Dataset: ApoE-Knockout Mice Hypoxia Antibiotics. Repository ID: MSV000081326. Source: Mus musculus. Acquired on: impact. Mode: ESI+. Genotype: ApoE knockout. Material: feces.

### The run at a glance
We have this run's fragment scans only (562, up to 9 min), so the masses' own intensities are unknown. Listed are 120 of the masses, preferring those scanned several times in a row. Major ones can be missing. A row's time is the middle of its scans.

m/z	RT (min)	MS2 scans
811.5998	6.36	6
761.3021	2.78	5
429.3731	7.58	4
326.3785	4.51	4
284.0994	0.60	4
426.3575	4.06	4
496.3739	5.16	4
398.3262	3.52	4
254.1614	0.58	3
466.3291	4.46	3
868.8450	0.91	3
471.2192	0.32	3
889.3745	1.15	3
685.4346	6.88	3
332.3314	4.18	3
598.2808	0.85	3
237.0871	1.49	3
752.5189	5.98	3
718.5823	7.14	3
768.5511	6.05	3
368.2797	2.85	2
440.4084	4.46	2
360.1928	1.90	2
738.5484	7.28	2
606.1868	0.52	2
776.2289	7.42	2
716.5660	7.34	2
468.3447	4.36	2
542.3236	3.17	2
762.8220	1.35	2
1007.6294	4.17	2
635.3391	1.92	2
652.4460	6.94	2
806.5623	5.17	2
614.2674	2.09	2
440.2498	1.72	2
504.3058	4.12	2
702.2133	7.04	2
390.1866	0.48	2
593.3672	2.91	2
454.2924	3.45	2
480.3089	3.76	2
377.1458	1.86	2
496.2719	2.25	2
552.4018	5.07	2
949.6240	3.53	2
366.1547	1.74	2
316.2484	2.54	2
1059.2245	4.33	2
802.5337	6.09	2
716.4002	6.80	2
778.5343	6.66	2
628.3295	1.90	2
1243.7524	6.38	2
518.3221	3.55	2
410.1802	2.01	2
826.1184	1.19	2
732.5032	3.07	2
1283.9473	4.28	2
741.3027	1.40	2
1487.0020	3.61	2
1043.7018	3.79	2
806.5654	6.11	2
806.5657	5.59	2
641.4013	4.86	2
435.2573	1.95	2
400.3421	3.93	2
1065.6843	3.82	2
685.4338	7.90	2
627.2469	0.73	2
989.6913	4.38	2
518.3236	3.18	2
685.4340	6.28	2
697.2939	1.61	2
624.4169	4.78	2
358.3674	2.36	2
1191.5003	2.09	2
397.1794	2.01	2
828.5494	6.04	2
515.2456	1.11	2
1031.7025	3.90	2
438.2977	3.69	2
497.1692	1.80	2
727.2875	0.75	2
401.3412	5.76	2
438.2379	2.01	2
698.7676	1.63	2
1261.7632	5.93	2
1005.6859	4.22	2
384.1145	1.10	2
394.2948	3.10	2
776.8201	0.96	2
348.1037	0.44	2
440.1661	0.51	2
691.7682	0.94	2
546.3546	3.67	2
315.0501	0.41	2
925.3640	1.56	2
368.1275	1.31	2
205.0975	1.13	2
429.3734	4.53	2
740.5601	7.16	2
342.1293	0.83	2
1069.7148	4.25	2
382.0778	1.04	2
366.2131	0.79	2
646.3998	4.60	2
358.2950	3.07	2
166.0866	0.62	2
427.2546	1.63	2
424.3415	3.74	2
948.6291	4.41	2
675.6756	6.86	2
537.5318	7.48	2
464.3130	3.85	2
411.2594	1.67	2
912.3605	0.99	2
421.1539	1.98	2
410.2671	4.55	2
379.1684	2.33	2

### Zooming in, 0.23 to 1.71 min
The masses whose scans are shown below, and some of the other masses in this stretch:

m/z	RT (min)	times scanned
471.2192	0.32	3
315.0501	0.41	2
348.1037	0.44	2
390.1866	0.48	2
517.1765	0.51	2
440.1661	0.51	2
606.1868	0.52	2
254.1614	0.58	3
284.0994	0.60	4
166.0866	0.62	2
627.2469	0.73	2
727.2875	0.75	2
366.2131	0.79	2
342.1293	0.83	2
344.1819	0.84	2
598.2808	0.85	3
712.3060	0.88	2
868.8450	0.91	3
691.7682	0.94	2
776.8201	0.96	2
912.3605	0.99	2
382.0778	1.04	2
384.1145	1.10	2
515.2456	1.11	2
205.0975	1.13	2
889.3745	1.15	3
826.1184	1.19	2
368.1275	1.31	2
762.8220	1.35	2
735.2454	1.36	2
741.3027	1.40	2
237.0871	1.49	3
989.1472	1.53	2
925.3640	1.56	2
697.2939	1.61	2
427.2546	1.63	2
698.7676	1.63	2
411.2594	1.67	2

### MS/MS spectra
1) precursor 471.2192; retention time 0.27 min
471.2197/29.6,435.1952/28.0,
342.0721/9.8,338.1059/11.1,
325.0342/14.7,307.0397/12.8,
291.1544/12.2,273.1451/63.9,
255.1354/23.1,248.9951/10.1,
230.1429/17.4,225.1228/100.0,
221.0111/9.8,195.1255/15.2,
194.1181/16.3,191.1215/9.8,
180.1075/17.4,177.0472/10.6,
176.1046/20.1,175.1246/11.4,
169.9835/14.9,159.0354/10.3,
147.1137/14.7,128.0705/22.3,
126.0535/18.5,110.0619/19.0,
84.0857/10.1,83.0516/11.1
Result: Tentative composition C18H35N2O12+. Confidence 0.77.
Peaks: 128.0705 = C6H10NO2+ | 147.1137 = C6H15N2O2+ | 194.1181 = C11H16NO2+ | 195.1255 = C11H17NO2+• | 225.1228 = C11H17N2O3+ | 230.1429 = C14H18N2O+• | 255.1354 = C12H19N2O4+ | 273.1451 = C12H21N2O5+ | 291.1544 = C12H23N2O6+ | 338.1059 = C12H20NO10+ | 435.1952 = C18H31N2O10+ (loss of 2 H2O) | 471.2197 = C18H35N2O12+ precursor

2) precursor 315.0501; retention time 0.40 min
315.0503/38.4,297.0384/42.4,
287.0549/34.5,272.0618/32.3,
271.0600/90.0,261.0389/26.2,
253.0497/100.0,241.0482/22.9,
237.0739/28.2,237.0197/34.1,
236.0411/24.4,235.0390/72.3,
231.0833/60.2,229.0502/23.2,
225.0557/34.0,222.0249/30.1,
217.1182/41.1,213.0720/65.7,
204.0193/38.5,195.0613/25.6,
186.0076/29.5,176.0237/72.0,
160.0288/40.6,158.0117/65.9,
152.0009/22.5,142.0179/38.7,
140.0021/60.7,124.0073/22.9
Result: Tentative composition C16H11O7+. A better scan would help confirm this. Some main peaks are unassigned, so the spectrum may be mixed.

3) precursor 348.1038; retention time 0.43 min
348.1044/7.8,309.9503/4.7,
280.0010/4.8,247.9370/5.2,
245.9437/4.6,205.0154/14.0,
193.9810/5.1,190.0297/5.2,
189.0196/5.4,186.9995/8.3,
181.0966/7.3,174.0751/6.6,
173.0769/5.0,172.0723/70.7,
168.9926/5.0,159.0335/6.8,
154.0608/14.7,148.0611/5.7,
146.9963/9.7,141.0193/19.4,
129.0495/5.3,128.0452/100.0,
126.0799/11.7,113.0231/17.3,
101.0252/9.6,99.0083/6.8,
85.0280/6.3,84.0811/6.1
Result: Likely Cc1ncc([N+](=O)[O-])n1CCOC1OC(C(=O)O)C(O)C(O)C1O or a close isomer (C12H17N3O9, [M+H]+). Confidence 0.72.
Peaks: 84.0811 = C5H10N+ | 85.0280 = C4H5O2+ | 99.0083 = C4H3O3+ | 113.0231 = C5H5O3+ | 128.0452 = C4H6N3O2+ | 141.0193 = C6H5O4+ | 148.0611 = C5H10NO4+ | 154.0608 = C6H8N3O2+ | 172.0723 = C6H10N3O3+ | 181.0966 = C9H13N2O2+ | 186.9995 = C5H3N2O6+ | 348.1044 = C12H18N3O9+ precursor

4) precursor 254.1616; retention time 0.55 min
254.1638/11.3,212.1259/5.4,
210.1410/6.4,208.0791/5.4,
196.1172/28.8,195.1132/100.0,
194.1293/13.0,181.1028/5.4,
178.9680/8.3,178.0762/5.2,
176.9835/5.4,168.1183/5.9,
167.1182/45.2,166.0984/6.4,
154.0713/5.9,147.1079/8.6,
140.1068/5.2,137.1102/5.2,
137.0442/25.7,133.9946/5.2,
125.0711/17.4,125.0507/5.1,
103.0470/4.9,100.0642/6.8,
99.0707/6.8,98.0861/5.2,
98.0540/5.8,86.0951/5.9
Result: Likely formula C11H19N5O2 ([M+H]+, ion C11H20N5O2+). A better scan would help confirm this. Confidence 0.88.
Peaks: 125.0711 = C6H9N2O+ | 140.1068 = C8H14NO+ | 154.0713 = C5H8N5O+ | 166.0984 = C8H12N3O+ (loss of C3H8N2O) | 167.1182 = C9H15N2O+ (loss of C2H5N3O) | 194.1293 = C10H16N3O+ (loss of CH4N2O) | 195.1132 = C10H15N2O2+ (loss of CH5N3) | 254.1638 = C11H20N5O2+ precursor
Possible structures for C11H19N5O2 [M+H]+ (probability): Verpacamide A, NC(N)=NCCCC1NC(=O)C2CCCN2C1=O: 0.41 | none of these: 0.59

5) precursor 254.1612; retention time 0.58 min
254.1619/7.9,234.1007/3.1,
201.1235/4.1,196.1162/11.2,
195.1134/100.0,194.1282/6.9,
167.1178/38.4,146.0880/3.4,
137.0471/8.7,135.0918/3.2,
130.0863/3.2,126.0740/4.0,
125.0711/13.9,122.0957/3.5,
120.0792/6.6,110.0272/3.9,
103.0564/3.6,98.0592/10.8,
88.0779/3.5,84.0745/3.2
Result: Tentatively Verpacamide A, NC(N)=NCCCC1NC(=O)C2CCCN2C1=O or a related isomer (C11H19N5O2, [M+H]+). Confidence 0.64. Class: Carboxylic acids and derivatives.
Peaks: 98.0592 = C5H8NO+ | 125.0711 = C6H9N2O+ | 167.1178 = C9H15N2O+ (loss of C2H5N3O) | 194.1282 = C10H16N3O+ (loss of CH4N2O) | 195.1134 = C10H15N2O2+ (loss of CH5N3) | 254.1619 = C11H20N5O2+ precursor

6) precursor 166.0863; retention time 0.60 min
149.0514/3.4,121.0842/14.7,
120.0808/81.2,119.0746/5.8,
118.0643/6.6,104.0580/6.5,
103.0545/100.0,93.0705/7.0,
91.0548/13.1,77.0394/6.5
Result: Tentatively Phenylalanine, NC(Cc1ccccc1)C(=O)O (C9H11NO2, [M+H]+). Confidence 0.67.
Peaks: 77.0394 = C6H5+ (loss of C3H7NO2) | 91.0548 = C7H7+ (loss of C2H5NO2) | 93.0705 = C7H9+ (loss of C2H3NO2) | 103.0545 = C8H7+ (loss of CH5NO2) | 118.0643 = C8H8N+ (loss of CH4O2) | 120.0808 = C8H10N+ (loss of CH2O2)
Possible structures for C9H11NO2 [M+H]+ (probability): Phenylalanine, NC(Cc1ccccc1)C(=O)O: 0.67 | none of these: 0.33

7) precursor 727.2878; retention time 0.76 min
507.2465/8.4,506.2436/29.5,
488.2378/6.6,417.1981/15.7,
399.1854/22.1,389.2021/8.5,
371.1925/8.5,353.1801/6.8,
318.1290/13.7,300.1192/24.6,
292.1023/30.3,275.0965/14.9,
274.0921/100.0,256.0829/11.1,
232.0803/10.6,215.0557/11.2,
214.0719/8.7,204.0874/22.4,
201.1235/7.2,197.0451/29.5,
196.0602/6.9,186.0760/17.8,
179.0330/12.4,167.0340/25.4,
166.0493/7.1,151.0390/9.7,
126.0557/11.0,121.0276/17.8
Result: Low-mass fragments fit 126.0557 C6H8NO2+.

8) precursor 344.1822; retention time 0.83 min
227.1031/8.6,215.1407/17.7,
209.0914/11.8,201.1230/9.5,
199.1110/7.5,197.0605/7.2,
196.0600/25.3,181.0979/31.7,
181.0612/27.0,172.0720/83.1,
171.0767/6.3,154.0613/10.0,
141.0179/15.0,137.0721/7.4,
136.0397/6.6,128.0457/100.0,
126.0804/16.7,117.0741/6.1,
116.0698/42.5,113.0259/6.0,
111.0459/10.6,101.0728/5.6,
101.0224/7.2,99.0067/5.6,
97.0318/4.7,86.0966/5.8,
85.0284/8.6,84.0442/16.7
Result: Tentative composition C15H26N3O6+. A better scan would help confirm this. Confidence 0.73.
Peaks: 84.0442 = C4H6NO+ | 85.0284 = C4H5O2+ | 86.0966 = C5H12N+ | 101.0224 = C4H5O3+ | 116.0698 = C5H10NO2+ | 128.0457 = C4H6N3O2+ | 136.0397 = C7H6NO2+ | 137.0721 = C7H9N2O+ | 141.0179 = C6H5O4+ | 154.0613 = C6H8N3O2+ | 171.0767 = C7H11N2O3+ | 172.0720 = C6H10N3O3+ | 181.0612 = C8H9N2O3+ | 181.0979 = C9H13N2O2+ | 196.0600 = C9H10NO4+ | 199.1110 = C14H15O+ | 201.1230 = C9H17N2O3+ | 209.0914 = C10H13N2O3+ | 215.1407 = C10H19N2O3+ | 227.1031 = C10H15N2O4+
Possible structures for C15H25N3O6 [M+H]+ (probability): Glu-Val-Pro, CC(C)C(NC(=O)C(N)CCC(=O)O)C(=O)N1CCCC1C(=O)O: 0.13 | Glu-Pro-Val, CC(C)C(NC(=O)C1CCCN1C(=O)C(N)CCC(=O)O)C(=O)O: 0.03 | Asp-Ile-Pro, CCC(C)C(NC(=O)C(N)CC(=O)O)C(=O)N1CCCC1C(=O)O: 0.03 | none of these: 0.81

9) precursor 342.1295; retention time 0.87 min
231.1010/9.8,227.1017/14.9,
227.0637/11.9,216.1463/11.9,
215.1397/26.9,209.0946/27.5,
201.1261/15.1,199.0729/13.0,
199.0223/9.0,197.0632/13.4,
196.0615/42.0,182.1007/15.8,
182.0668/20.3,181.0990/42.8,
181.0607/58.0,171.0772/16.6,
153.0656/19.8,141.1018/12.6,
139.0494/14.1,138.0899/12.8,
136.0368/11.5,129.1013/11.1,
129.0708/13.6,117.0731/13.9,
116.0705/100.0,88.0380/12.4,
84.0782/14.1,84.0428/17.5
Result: Likely formula C14H19N3O7 ([M+H]+, ion C14H20N3O7+). A better scan would help confirm this. Confidence 0.84.
Peaks: 116.0705 = C5H10NO2+ | 129.0708 = C10H9+ | 129.1013 = C6H13N2O+ | 139.0494 = C6H7N2O2+ | 141.1018 = C7H13N2O+ | 153.0656 = C7H9N2O2+ | 171.0772 = C7H11N2O3+ | 181.0607 = C8H9N2O3+ | 196.0615 = C9H10NO4+ | 199.0729 = C8H11N2O4+ | 201.1261 = C12H15N3+• | 209.0946 = C13H11N3+• | 227.1017 = C10H15N2O4+
Possible structures (probability): O=C(O)CC(NC(=O)C1CCC(=O)N1)C(=O)N1CCCC1C(=O)O as [M+H]+ (in silico): 0.13 | Glu-Asp-Pro, NC(CCC(=O)O)C(=O)NC(CC(=O)O)C(=O)N1CCCC1C(=O)O as [M+H-H2O]+: 0.04 | none of these: 0.83

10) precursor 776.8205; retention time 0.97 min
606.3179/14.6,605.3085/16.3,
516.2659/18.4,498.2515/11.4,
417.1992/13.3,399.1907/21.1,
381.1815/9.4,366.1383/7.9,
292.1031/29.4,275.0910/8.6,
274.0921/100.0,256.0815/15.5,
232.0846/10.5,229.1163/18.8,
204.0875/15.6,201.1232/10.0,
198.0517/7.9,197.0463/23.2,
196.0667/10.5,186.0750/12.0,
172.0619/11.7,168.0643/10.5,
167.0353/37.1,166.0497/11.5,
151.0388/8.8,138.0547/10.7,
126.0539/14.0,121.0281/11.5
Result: Unassigned.

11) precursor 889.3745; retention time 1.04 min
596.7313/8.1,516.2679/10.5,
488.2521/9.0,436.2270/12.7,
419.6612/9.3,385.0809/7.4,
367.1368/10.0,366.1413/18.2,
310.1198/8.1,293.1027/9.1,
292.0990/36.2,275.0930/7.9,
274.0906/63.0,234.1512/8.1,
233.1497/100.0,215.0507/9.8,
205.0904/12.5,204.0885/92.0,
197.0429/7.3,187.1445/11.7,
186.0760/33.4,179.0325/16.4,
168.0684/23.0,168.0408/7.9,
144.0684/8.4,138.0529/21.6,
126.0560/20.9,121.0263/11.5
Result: Tentative composition C35H61N4O22+. Confidence 0.71.
Peaks: 121.0263 = C5H3N3O+• | 126.0560 = C6H8NO2+ | 168.0408 = C6H6N3O3+ | 168.0684 = C11H8N2+• | 179.0325 = C7H5N3O3+• | 186.0760 = C8H12NO4+ | 187.1445 = C9H19N2O2+ | 204.0885 = C8H14NO5+ | 233.1497 = C10H21N2O4+ | 310.1198 = C17H16N3O3+ | 366.1413 = C14H24NO10+ | 516.2679 = C21H42NO13+

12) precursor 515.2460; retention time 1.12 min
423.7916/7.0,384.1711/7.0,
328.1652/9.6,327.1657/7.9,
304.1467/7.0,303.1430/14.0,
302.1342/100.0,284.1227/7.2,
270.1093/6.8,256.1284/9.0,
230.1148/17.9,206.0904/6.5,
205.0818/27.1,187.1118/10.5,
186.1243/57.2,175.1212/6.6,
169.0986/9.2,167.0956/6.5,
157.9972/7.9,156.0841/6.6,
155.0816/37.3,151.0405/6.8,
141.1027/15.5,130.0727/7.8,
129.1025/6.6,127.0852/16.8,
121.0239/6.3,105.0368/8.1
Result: Likely formula C21H34N6O9 ([M+H]+, ion C21H35N6O9+). A better scan would help confirm this. Confidence 0.89.
Peaks: 121.0239 = C2H5N2O4+ | 129.1025 = C6H13N2O+ | 141.1027 = C7H13N2O+ | 155.0816 = C7H11N2O2+ | 169.0986 = C8H13N2O2+ | 186.1243 = C8H16N3O2+ | 187.1118 = C13H15O+ | 205.0818 = C7H13N2O5+ | 230.1148 = C9H16N3O4+ | 256.1284 = C11H18N3O4+ | 270.1093 = C11H16N3O5+ | 302.1342 = C12H20N3O6+ | 328.1652 = C18H22N3O3+ | 384.1711 = C12H26N5O9+
Possible structures for C21H34N6O9 [M+H]+ (probability): CC(C)C(NC(=O)C(N)CC(N)=O)C(=O)N1CCCC1C(=O)NCC(=O)NC(CCC(=O)O)C(=O)O (in silico): 0.17 | none of these: 0.83

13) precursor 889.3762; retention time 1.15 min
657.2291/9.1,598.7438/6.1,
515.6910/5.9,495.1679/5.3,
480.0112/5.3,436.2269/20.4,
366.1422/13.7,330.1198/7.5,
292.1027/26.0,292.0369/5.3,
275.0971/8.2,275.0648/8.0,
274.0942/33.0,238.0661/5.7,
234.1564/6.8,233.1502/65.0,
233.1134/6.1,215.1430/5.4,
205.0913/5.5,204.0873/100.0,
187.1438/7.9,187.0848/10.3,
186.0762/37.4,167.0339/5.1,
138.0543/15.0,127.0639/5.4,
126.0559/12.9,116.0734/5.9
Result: Tentative composition C35H61N4O22+. Confidence 0.71.
Peaks: 126.0559 = C6H8NO2+ | 138.0543 = C7H8NO2+ | 167.0339 = C8H7O4+ | 186.0762 = C8H12NO4+ | 187.1438 = C9H19N2O2+ | 204.0873 = C8H14NO5+ | 215.1430 = C15H19O+ | 233.1134 = C9H17N2O5+ | 233.1502 = C10H21N2O4+ | 274.0942 = C11H16NO7+ | 275.0648 = C13H11N2O5+ | 292.1027 = C11H18NO8+ | 330.1198 = C14H20NO8+

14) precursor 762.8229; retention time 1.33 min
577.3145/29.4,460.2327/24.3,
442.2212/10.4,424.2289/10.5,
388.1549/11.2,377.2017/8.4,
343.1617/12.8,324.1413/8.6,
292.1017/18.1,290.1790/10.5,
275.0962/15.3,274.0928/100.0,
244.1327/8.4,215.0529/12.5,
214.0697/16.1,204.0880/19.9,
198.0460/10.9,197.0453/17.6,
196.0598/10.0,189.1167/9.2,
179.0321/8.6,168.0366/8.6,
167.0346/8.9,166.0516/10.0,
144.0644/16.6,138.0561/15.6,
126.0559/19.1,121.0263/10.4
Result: Low-mass fragments fit 138.0561 C7H8NO2+, 126.0559 C6H8NO2+.

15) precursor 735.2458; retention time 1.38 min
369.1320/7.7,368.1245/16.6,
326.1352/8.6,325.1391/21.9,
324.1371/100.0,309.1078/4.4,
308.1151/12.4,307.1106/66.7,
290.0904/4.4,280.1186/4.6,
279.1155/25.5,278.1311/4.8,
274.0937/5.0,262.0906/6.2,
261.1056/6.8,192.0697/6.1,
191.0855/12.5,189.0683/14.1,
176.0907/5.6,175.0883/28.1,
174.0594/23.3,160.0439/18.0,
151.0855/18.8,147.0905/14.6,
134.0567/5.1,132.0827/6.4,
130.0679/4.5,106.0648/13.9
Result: Tentative composition C32H43N6O10S2+. Confidence 0.89.
Peaks: 106.0648 = C7H8N+ | 130.0679 = C6H12NS+ | 134.0567 = C3H8N3O3+ | 160.0439 = C6H10NO2S+ | 174.0594 = C7H12NO2S+ | 192.0697 = C7H14NO3S+

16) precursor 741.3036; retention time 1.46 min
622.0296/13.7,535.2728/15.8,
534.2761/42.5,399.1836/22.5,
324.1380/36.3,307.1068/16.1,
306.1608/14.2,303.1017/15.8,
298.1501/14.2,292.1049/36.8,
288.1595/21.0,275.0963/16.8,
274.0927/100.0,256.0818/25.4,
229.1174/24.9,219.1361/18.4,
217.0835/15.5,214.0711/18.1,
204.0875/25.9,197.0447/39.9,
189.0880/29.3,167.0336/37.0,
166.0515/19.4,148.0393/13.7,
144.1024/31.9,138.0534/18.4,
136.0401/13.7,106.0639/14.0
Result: No confident match or formula.

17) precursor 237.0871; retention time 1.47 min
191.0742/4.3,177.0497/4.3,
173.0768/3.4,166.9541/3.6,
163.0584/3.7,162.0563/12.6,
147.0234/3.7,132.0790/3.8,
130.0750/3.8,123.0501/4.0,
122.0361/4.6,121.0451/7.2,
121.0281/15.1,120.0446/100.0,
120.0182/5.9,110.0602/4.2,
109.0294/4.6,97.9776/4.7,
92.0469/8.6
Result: [M+H]+ of C11H12N2O4, probably 2-[(4-acetamidobenzoyl)amino]acetic acid, CC(=O)Nc1ccc(C(=O)NCC(=O)O)cc1. Confidence 0.73.
Peaks: 109.0294 = C6H5O2+ | 110.0602 = C6H8NO+ | 120.0446 = C7H6NO+ | 121.0281 = C7H5O2+ | 162.0563 = C9H8NO2+ from *C(=O)c1ccc(NC(C)=O)cc1
Possible structures for C11H12N2O4 [M+H]+ (probability): 2-[(4-acetamidobenzoyl)amino]acetic acid, CC(=O)Nc1ccc(C(=O)NCC(=O)O)cc1: 0.73 | none of these: 0.27

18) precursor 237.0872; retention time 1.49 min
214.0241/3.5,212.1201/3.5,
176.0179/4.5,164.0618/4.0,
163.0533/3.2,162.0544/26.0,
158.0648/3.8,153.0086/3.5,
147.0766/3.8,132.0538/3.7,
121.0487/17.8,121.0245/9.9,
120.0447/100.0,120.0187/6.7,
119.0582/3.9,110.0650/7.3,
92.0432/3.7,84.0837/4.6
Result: [M+H]+ of C11H12N2O4, probably 2-[(4-acetamidobenzoyl)amino]acetic acid, CC(=O)Nc1ccc(C(=O)NCC(=O)O)cc1. Confidence 0.73.
Peaks: 120.0447 = C7H6NO+ | 121.0245 = C2H5N2O4+ | 162.0544 = C9H8NO2+ from *C(=O)c1ccc(NC(C)=O)cc1
Possible structures for C11H12N2O4 [M+H]+ (probability): 2-[(4-acetamidobenzoyl)amino]acetic acid, CC(=O)Nc1ccc(C(=O)NCC(=O)O)cc1: 0.73 | none of these: 0.27

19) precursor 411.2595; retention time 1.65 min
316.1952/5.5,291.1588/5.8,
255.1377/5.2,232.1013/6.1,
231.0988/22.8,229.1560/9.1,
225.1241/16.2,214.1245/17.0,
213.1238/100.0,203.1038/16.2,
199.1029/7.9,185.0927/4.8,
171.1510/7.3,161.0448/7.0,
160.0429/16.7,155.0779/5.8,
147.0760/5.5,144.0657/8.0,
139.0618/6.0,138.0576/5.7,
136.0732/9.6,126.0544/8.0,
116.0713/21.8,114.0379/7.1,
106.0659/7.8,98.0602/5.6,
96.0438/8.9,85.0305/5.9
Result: Tentatively CC(C)C(N)C(=O)NC(C(=O)N1CCCC1C(=O)N1CCCC1C(=O)O)C(C)C or a related isomer (C20H34N4O5, [M+H]+). Confidence 0.66.
Peaks: 96.0438 = C5H6NO+ | 98.0602 = C5H8NO+ | 106.0659 = C7H8N+ | 116.0713 = C5H10NO2+ | 126.0544 = C6H8NO2+ | 139.0618 = C5H7N4O+ | 144.0657 = C6H10NO3+ | 147.0760 = C5H11N2O3+ | 185.0927 = C8H13N2O3+ | 199.1029 = C4H15N4O5+ | 203.1038 = C8H15N2O4+ | 213.1238 = C10H17N2O3+ | 225.1241 = C11H17N2O3+ | 229.1560 = C11H21N2O3+ | 231.0988 = C9H15N2O5+ | 255.1377 = C17H19O2+ | 291.1588 = C17H23O4+

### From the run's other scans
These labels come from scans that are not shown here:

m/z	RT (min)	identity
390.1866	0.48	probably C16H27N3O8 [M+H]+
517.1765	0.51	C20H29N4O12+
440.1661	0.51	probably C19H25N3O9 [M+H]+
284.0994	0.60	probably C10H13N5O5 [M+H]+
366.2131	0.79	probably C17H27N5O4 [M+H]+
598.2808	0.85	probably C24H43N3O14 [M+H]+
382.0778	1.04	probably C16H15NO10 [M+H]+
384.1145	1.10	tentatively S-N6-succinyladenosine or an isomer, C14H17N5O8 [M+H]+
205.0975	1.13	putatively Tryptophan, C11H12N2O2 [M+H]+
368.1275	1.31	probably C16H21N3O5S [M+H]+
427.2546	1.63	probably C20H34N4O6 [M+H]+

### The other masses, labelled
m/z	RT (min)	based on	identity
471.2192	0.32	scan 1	tentatively C18H35N2O12+
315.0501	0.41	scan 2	tentatively C16H11O7+ (the spectrum may be mixed)
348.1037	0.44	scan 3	likely Cc1ncc([N+](=O)[O-])n1CCOC1OC(C(=O)O)C(O)C(O)C1O or an isomer, C12H17N3O9 [M+H]+
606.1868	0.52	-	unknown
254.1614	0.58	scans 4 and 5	tentatively Verpacamide A or an isomer, C11H19N5O2 [M+H]+
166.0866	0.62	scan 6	tentatively Phenylalanine, C9H11NO2 [M+H]+
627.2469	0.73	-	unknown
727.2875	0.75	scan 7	unknown
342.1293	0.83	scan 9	probably C14H19N3O7 [M+H]+
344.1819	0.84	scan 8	tentatively C15H26N3O6+
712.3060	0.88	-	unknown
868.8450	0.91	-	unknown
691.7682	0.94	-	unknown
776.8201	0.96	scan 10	unknown
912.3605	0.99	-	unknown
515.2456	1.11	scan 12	probably C21H34N6O9 [M+H]+
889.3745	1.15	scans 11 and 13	tentatively C35H61N4O22+
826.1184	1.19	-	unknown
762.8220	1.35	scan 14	unknown
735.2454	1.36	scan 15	tentatively C32H43N6O10S2+
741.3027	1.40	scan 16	unknown
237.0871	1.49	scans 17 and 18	likely 2-[(4-acetamidobenzoyl)amino]acetic acid, C11H12N2O4 [M+H]+
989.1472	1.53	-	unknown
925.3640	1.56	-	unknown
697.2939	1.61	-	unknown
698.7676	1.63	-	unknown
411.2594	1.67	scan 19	tentatively CC(C)C(N)C(=O)NC(C(=O)N1CCCC1C(=O)N1CCCC1C(=O)O)C(C)C or an isomer, C20H34N4O5 [M+H]+